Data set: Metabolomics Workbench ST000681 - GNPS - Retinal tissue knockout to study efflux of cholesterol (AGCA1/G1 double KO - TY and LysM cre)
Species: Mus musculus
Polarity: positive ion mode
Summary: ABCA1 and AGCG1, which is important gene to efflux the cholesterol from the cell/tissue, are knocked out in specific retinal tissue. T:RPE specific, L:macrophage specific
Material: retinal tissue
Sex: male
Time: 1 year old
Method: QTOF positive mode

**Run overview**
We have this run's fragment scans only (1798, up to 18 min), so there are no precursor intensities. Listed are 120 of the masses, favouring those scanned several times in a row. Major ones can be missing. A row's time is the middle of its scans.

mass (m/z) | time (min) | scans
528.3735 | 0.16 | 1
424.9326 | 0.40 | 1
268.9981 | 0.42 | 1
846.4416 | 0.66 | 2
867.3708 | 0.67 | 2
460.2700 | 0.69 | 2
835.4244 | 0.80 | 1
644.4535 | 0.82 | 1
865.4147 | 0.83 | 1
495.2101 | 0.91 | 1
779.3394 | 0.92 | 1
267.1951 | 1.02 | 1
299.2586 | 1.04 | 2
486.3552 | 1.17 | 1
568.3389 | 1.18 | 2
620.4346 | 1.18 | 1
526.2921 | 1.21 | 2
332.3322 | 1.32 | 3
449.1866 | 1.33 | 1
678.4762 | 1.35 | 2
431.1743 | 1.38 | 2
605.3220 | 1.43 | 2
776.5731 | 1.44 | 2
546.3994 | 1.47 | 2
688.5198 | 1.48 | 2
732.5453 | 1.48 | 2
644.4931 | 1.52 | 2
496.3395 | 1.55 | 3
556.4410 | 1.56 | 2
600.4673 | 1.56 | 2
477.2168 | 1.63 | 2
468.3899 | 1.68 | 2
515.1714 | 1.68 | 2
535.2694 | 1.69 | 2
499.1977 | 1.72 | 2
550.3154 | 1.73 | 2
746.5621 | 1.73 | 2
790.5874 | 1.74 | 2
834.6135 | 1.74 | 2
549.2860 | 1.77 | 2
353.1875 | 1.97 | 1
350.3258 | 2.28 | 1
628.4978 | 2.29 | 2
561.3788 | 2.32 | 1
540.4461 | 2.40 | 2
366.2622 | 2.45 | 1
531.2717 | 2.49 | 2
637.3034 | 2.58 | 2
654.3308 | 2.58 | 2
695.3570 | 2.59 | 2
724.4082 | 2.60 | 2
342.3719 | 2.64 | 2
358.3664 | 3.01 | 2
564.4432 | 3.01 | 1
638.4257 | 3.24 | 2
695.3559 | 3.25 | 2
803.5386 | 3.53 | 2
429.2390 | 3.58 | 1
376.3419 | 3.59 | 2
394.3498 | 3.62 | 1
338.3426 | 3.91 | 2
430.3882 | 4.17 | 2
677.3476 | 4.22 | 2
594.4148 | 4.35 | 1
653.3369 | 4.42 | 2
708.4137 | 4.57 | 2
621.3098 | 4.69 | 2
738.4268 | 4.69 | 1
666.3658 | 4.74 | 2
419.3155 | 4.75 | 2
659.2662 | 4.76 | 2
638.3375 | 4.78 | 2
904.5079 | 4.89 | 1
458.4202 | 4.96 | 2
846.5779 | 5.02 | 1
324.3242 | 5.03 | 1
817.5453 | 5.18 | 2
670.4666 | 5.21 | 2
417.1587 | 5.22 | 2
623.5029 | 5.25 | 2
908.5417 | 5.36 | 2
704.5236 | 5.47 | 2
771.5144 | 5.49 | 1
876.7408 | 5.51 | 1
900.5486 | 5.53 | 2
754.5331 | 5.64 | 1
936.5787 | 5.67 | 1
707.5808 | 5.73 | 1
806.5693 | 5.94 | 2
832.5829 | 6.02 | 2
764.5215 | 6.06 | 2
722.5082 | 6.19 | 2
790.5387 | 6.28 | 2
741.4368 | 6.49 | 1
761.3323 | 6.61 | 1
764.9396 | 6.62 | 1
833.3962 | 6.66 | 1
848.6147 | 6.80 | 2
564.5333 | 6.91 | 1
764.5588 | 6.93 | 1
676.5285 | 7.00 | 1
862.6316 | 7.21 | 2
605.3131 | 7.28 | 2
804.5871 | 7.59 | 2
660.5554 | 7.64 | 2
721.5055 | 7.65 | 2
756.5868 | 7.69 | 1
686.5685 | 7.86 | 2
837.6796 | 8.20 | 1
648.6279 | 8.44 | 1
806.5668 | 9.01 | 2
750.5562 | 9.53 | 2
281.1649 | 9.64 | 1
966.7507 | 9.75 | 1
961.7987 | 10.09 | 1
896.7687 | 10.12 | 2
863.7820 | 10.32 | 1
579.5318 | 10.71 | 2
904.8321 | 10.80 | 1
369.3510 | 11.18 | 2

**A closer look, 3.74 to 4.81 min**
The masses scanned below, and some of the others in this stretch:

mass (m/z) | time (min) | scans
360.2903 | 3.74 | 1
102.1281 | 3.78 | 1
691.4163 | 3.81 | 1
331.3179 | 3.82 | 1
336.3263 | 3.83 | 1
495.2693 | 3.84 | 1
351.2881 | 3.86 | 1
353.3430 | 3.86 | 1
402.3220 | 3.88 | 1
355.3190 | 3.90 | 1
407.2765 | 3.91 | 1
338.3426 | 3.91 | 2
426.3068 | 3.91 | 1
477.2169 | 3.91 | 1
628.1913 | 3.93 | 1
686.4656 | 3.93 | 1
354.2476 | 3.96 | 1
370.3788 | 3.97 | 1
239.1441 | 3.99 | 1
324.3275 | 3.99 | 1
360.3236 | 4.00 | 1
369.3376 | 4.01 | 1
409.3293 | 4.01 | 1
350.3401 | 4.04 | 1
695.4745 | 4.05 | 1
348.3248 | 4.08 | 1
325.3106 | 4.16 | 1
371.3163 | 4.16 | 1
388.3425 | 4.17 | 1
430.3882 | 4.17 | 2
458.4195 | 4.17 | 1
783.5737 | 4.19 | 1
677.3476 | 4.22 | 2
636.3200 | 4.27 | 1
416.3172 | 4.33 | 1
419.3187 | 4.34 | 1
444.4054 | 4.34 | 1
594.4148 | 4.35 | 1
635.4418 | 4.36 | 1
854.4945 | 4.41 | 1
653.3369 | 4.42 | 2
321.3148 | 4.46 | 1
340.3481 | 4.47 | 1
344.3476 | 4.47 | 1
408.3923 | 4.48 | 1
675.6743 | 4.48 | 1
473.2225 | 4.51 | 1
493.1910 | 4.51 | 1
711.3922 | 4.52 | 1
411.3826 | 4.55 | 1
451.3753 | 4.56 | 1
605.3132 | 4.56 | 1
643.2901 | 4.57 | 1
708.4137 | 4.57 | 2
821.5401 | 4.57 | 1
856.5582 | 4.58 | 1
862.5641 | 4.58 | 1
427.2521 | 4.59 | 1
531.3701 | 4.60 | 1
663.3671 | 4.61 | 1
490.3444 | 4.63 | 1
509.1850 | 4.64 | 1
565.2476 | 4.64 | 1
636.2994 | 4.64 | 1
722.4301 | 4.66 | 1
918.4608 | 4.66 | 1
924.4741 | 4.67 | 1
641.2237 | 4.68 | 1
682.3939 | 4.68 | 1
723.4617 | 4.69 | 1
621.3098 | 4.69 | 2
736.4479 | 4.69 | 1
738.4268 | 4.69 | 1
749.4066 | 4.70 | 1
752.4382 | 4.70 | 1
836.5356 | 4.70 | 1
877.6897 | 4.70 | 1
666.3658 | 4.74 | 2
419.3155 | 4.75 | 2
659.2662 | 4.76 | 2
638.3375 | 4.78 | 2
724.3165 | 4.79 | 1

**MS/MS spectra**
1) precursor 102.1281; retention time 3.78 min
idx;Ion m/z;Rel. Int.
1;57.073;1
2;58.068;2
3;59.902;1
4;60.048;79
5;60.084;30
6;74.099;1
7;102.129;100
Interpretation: Ion formula probably C6H16N+.

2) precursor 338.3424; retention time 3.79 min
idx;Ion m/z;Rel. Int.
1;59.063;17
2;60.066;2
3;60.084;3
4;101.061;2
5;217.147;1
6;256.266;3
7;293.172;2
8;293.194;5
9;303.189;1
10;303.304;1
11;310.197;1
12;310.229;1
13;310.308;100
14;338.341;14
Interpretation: Ion formula probably C22H44NO+. This scan alone may not settle the call.

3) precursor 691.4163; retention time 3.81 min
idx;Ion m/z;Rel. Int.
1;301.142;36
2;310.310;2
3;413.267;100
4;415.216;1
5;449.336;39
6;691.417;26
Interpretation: Ion formula probably C40H60NaO8+. Estimated probability 0.65.

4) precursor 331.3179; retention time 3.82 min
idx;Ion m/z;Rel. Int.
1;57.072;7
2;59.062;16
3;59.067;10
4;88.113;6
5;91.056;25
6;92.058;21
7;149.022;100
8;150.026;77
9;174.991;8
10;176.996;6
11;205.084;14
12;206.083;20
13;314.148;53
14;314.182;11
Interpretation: Fragments with one fitting formula: 88.113 C5H14N+, 59.062 C2H7N2+.

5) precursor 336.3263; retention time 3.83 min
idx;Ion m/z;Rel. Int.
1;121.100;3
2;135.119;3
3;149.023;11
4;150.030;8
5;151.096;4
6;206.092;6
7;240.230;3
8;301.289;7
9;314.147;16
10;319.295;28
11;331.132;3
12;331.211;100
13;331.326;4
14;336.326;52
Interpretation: Ion formula probably C22H42NO+. This scan alone may not settle the call. Some main peaks are unassigned, so the spectrum may be mixed.

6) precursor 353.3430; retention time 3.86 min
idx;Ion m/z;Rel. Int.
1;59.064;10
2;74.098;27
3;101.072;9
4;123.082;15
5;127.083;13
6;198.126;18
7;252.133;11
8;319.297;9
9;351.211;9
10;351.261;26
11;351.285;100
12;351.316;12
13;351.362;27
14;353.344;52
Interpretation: Fragments with one fitting formula: 123.082 C8H11O+, 101.072 C4H9N2O+.

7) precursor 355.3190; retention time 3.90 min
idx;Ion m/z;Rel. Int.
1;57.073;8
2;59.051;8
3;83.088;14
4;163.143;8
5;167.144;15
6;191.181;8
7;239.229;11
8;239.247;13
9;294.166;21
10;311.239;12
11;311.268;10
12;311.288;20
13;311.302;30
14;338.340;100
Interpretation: No confident match or formula.

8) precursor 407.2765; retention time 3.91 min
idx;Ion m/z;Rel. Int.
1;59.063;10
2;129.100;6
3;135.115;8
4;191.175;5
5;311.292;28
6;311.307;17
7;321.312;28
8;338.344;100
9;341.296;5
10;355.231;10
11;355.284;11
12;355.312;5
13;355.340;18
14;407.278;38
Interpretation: Ion formula probably C24H39O5+. This scan alone may not settle the call. Some main peaks are unassigned, so the spectrum may be mixed.

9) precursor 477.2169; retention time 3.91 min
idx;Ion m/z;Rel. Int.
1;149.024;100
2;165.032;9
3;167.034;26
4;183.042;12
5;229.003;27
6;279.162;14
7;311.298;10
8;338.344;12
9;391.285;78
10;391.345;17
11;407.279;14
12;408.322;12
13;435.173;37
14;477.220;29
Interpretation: Ion formula probably C22H39O7P2+. This scan alone may not settle the call. Estimated probability 0.72.
Peaks: 149.024: C8H5O3+; 165.032: C5H10O4P+; 167.034: C8H7O4+; 229.003: C5H11O6P2+; 435.173: C19H33O7P2+ loss of C3H6; 477.220: precursor

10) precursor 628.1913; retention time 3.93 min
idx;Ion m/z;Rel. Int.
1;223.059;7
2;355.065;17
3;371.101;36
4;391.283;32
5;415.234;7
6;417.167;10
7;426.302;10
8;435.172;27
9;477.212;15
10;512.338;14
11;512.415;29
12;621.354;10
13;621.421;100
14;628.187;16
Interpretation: Reads as siloxane background ion. This scan alone may not settle the call. Estimated probability 0.93.

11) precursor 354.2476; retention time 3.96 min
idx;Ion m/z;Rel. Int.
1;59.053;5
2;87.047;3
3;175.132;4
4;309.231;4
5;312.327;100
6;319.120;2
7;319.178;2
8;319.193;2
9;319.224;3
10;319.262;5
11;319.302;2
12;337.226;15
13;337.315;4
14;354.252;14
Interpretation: Ion formula probably C16H36NO7+. This spectrum alone may not be enough to confirm it. Some main peaks are unassigned, so the spectrum may be mixed.

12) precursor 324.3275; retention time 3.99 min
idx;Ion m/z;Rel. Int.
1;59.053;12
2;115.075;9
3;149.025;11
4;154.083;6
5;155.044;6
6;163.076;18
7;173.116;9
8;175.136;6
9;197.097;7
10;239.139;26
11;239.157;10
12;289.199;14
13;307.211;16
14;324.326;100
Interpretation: No annotation.

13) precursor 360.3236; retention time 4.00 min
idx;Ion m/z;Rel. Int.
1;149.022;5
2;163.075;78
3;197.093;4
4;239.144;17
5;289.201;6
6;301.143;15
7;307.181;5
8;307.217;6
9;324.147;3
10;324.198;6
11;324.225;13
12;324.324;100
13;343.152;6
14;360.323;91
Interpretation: The ion is C22H43NNaO+. This ion alone may not settle the call.

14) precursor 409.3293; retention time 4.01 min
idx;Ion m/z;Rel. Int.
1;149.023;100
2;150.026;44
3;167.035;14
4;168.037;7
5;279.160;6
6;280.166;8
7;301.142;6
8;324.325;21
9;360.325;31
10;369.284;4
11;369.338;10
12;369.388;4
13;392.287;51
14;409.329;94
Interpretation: Ion formula probably C23H46NaO4+. This ion alone may not settle the call.

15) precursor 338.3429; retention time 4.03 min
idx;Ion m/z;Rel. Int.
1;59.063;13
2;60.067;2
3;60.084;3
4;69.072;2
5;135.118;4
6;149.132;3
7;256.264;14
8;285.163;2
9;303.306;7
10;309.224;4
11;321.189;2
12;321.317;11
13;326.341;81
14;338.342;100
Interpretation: C22H44NO+; most likely C22H43NO as [M+H]+. No structure assigned. Estimated probability 0.92.
Peaks: 135.118: C10H15+; 256.264: C16H34NO+ loss of C6H10; 303.306: C22H39+ loss of H2O + NH3; 321.317: C22H41O+ loss of NH3; 338.342: precursor

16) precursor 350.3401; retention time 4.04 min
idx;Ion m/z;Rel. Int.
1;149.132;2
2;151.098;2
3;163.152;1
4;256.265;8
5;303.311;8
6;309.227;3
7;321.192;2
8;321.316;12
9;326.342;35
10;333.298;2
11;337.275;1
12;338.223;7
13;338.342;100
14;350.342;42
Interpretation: Ion formula probably C23H44NO+. Estimated probability 0.64.
Peaks: 256.265: C16H34NO+ loss of C7H10; 321.316: C22H41O+ loss of CH3N; 350.342: precursor

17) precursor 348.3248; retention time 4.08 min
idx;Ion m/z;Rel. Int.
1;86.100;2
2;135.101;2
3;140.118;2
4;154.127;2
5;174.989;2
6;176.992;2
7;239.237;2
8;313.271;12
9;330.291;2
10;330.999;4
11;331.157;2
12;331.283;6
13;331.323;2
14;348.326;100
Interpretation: Ion formula probably C21H43NNaO+. This ion alone may not settle the call.

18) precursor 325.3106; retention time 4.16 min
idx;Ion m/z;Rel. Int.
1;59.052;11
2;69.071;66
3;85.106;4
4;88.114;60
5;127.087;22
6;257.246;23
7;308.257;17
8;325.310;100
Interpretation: Ion formula probably C21H41O2+. This scan alone may not settle the call.

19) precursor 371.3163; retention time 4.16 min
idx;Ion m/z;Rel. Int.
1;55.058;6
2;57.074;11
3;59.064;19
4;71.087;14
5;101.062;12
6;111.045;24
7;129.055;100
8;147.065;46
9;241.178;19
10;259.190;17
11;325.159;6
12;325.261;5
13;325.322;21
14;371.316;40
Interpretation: Ion formula probably C22H43O4+. This ion alone may not settle the call. Estimated probability 0.70.
Peaks: 71.087: C5H11+; 111.045: C6H7O2+; 129.055: C6H9O3+; 147.065: C6H11O4+; 259.190: C14H27O4+ loss of C8H16; 371.316: precursor

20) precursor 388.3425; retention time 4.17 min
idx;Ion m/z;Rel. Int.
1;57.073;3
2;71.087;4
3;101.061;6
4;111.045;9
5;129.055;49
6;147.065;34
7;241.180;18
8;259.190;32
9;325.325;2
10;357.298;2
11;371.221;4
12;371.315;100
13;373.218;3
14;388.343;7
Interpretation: [M+NH4]+ of C22H42O4; probably Di(2-ethylhexyl) adipate, CCCCC(CC)COC(=O)CCCCC(=O)OCC(CC)CCCC or a near isomer. Estimated probability 0.74. Class: Fatty Acyls.
Peaks: 101.061: C5H9O2+; 111.045: C6H7O2+; 129.055: C6H9O3+; 147.065: C6H11O4+; 259.190: C14H27O4+ loss of C8H19N; 371.315: C22H43O4+ loss of NH3; 388.343: precursor
Possible structures for C22H42O4 [M+NH4]+ (probability): Di(2-ethylhexyl) adipate, CCCCC(CC)COC(=O)CCCCC(=O)OCC(CC)CCCC 0.42; Dioctyl adipate, CCCCCCCCOC(=O)CCCCC(=O)OCCCCCCCC 0.07; something else 0.51

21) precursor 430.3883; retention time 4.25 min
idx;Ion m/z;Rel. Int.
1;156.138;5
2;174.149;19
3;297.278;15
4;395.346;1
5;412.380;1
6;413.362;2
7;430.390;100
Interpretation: The ion is C25H52NO4+. Estimated probability 1.00. Class: Fatty Acyls.
Peaks: 156.138: C9H18NO+; 174.149: C9H20NO2+; 297.278: C19H37O2+ loss of C6H15NO2; 412.380: C25H50NO3+ loss of H2O; 413.362: C25H49O4+ loss of NH3; 430.390: precursor

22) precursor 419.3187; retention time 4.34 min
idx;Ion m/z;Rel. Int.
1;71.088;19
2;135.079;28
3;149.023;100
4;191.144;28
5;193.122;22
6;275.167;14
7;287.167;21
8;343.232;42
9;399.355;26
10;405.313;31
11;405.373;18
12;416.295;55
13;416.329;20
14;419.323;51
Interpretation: No confident match or formula.

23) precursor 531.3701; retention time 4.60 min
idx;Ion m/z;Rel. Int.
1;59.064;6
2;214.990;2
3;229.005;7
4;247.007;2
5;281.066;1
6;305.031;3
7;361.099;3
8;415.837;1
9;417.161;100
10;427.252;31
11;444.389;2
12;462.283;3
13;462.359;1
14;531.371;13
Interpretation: Ion formula probably C31H52N2O3P+. This ion alone may not settle the call. Some main peaks are unassigned, so the spectrum may be mixed.

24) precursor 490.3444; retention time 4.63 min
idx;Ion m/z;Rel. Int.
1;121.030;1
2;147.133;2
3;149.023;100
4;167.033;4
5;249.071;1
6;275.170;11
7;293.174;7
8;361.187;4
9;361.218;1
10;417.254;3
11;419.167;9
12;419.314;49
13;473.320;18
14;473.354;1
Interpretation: Ion formula probably C29H49NO3P+. This scan alone may not settle the call.

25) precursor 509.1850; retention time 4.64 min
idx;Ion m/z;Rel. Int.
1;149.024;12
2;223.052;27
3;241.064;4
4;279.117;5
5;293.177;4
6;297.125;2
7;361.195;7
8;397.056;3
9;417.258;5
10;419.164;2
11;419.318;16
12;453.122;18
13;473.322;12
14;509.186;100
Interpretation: Neutral losses: C4H8 to 453.122.

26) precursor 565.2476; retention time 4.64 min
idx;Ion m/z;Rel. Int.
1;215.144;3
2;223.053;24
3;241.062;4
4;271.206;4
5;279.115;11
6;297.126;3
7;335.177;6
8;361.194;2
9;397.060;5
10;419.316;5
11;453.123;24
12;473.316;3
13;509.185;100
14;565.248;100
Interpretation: Ion formula probably C29H43O7P2+. Estimated probability 0.58.
Peaks: 223.053: C11H12O3P+; 397.060: C17H19O7P2+ loss of C12H24; 419.316: C26H43O4+ loss of C3O3P2; 453.123: C21H27O7P2+ loss of C8H16; 509.185: C25H35O7P2+ loss of C4H8; 565.248: precursor

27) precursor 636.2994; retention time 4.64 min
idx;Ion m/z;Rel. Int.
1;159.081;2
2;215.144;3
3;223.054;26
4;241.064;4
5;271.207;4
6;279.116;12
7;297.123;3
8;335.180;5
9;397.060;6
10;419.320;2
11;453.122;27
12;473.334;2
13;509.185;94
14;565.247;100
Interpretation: Ranked ion formulas (unconfirmed): C30H47NNaO12+ 0.09.

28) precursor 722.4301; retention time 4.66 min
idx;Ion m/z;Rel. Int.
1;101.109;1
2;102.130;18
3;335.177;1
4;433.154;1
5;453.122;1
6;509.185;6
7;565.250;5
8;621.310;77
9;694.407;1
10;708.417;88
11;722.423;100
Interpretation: Ranked ion formulas (unconfirmed): C35H64NO14+ 0.16.

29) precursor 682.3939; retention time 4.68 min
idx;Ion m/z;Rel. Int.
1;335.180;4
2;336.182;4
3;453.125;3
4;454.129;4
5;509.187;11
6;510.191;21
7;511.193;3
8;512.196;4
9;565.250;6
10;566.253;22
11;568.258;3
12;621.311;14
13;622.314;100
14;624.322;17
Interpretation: Ranked ion formulas (unconfirmed): C39H56NO9+ 0.08.

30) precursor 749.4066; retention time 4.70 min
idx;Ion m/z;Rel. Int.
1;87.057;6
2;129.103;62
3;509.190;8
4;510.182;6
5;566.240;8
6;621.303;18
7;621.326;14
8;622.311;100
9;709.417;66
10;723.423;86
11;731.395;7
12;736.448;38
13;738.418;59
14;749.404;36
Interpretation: Fragments with one fitting formula: 87.057 C3H7N2O+.

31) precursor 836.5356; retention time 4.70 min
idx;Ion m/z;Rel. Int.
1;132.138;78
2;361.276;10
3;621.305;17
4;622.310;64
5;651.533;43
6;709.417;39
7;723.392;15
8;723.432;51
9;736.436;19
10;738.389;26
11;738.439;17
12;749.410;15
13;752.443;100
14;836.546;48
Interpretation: Ion formula probably C46H79NO10P+. This scan alone may not settle the call.

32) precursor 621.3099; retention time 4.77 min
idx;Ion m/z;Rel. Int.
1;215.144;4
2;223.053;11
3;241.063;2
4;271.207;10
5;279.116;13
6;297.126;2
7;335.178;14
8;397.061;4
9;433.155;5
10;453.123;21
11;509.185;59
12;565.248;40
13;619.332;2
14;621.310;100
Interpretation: C33H51O7P2+; most likely C33H50O7P2 as [M+H]+. No structure assigned. Estimated probability 0.95. Class: Benzene and substituted derivatives.
Peaks: 215.144: C15H19O+; 223.053: C11H12O3P+; 271.207: C19H27O+; 397.061: C17H19O7P2+; 433.155: C19H31O7P2+ loss of C14H20; 453.123: C21H27O7P2+ loss of C12H24; 509.185: C25H35O7P2+ loss of C8H16; 565.248: C29H43O7P2+ loss of C4H8; 621.310: precursor

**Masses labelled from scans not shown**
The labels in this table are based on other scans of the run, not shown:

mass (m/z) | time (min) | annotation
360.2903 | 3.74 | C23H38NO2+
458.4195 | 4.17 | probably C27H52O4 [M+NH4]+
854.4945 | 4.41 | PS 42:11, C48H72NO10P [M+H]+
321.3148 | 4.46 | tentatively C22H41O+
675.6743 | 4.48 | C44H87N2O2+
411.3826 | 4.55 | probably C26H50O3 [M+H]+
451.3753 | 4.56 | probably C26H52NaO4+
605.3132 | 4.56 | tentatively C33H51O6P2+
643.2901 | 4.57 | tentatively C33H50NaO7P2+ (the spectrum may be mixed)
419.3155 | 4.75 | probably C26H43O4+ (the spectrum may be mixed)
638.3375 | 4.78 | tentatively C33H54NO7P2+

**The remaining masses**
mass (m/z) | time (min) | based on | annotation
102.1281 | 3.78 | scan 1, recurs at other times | tentatively C6H16N+ (perhaps background, or a peak's tail)
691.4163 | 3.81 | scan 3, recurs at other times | tentatively C40H60NaO8+ (perhaps background, or a peak's tail)
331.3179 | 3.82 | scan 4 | no label
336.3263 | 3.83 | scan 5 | tentatively C22H42NO+ (the spectrum may be mixed)
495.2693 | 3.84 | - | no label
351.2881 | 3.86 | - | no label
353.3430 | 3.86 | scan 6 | no label
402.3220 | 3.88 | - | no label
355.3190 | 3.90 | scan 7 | no label
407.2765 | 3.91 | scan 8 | tentatively C24H39O5+ (the spectrum may be mixed)
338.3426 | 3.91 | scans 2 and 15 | probably C22H43NO [M+H]+
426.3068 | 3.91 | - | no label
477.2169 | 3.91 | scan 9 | tentatively C22H39O7P2+
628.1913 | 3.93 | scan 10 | probably a siloxane background ion
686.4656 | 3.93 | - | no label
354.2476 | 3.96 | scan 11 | tentatively C16H36NO7+ (the spectrum may be mixed)
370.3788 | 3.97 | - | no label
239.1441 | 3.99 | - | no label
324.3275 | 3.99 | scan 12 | no label
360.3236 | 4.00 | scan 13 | probably C22H43NNaO+
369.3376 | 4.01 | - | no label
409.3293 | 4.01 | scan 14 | tentatively C23H46NaO4+
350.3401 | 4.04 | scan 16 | tentatively C23H44NO+
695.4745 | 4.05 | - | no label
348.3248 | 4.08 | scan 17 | tentatively C21H43NNaO+
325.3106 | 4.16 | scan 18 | tentatively C21H41O2+
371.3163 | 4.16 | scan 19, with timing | probably [M+H]+ of the molecule that gives 388.3425 (likely Di(2-ethylhexyl) adipate or an isomer), usually a lab contaminant
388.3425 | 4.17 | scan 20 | likely Di(2-ethylhexyl) adipate or an isomer, C22H42O4 [M+NH4]+, usually a lab contaminant
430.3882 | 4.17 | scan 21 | C25H52NO4+
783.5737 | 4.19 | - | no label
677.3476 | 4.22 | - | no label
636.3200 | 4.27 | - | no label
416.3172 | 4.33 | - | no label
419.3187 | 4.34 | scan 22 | no label
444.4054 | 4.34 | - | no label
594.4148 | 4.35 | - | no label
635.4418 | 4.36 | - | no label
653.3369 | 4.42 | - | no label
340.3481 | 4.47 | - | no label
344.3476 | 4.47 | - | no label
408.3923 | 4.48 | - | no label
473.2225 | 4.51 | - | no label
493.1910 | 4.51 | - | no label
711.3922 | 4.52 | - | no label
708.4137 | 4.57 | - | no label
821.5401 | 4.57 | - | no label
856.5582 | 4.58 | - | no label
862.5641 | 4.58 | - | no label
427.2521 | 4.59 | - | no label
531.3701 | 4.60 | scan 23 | tentatively C31H52N2O3P+ (the spectrum may be mixed)
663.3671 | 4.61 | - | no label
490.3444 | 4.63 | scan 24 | tentatively C29H49NO3P+
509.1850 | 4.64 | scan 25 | no label
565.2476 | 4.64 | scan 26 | tentatively C29H43O7P2+
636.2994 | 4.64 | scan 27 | no label
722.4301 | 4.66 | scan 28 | no label
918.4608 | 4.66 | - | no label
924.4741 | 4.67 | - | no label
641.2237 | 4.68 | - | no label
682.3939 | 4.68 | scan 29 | no label
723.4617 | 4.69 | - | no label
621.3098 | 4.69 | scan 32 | probably C33H50O7P2 [M+H]+
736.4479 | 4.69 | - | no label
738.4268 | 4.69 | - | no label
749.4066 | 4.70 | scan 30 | no label
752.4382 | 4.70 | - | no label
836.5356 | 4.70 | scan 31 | tentatively C46H79NO10P+
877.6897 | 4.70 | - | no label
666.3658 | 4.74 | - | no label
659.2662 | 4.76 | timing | probably [M+K]+ of the molecule that gives 621.3098 (C33H50O7P2)
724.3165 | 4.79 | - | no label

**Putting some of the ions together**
- At 4.17 min, 2 masses probably come from one molecule, likely Di(2-ethylhexyl) adipate or an isomer (C22H42O4), usually a lab contaminant: 388.3425 [M+NH4]+ and 371.3163 [M+H]+.
- At 4.69 min, 2 masses probably come from one molecule, C33H50O7P2: 621.3098 [M+H]+ and 659.2662 [M+K]+.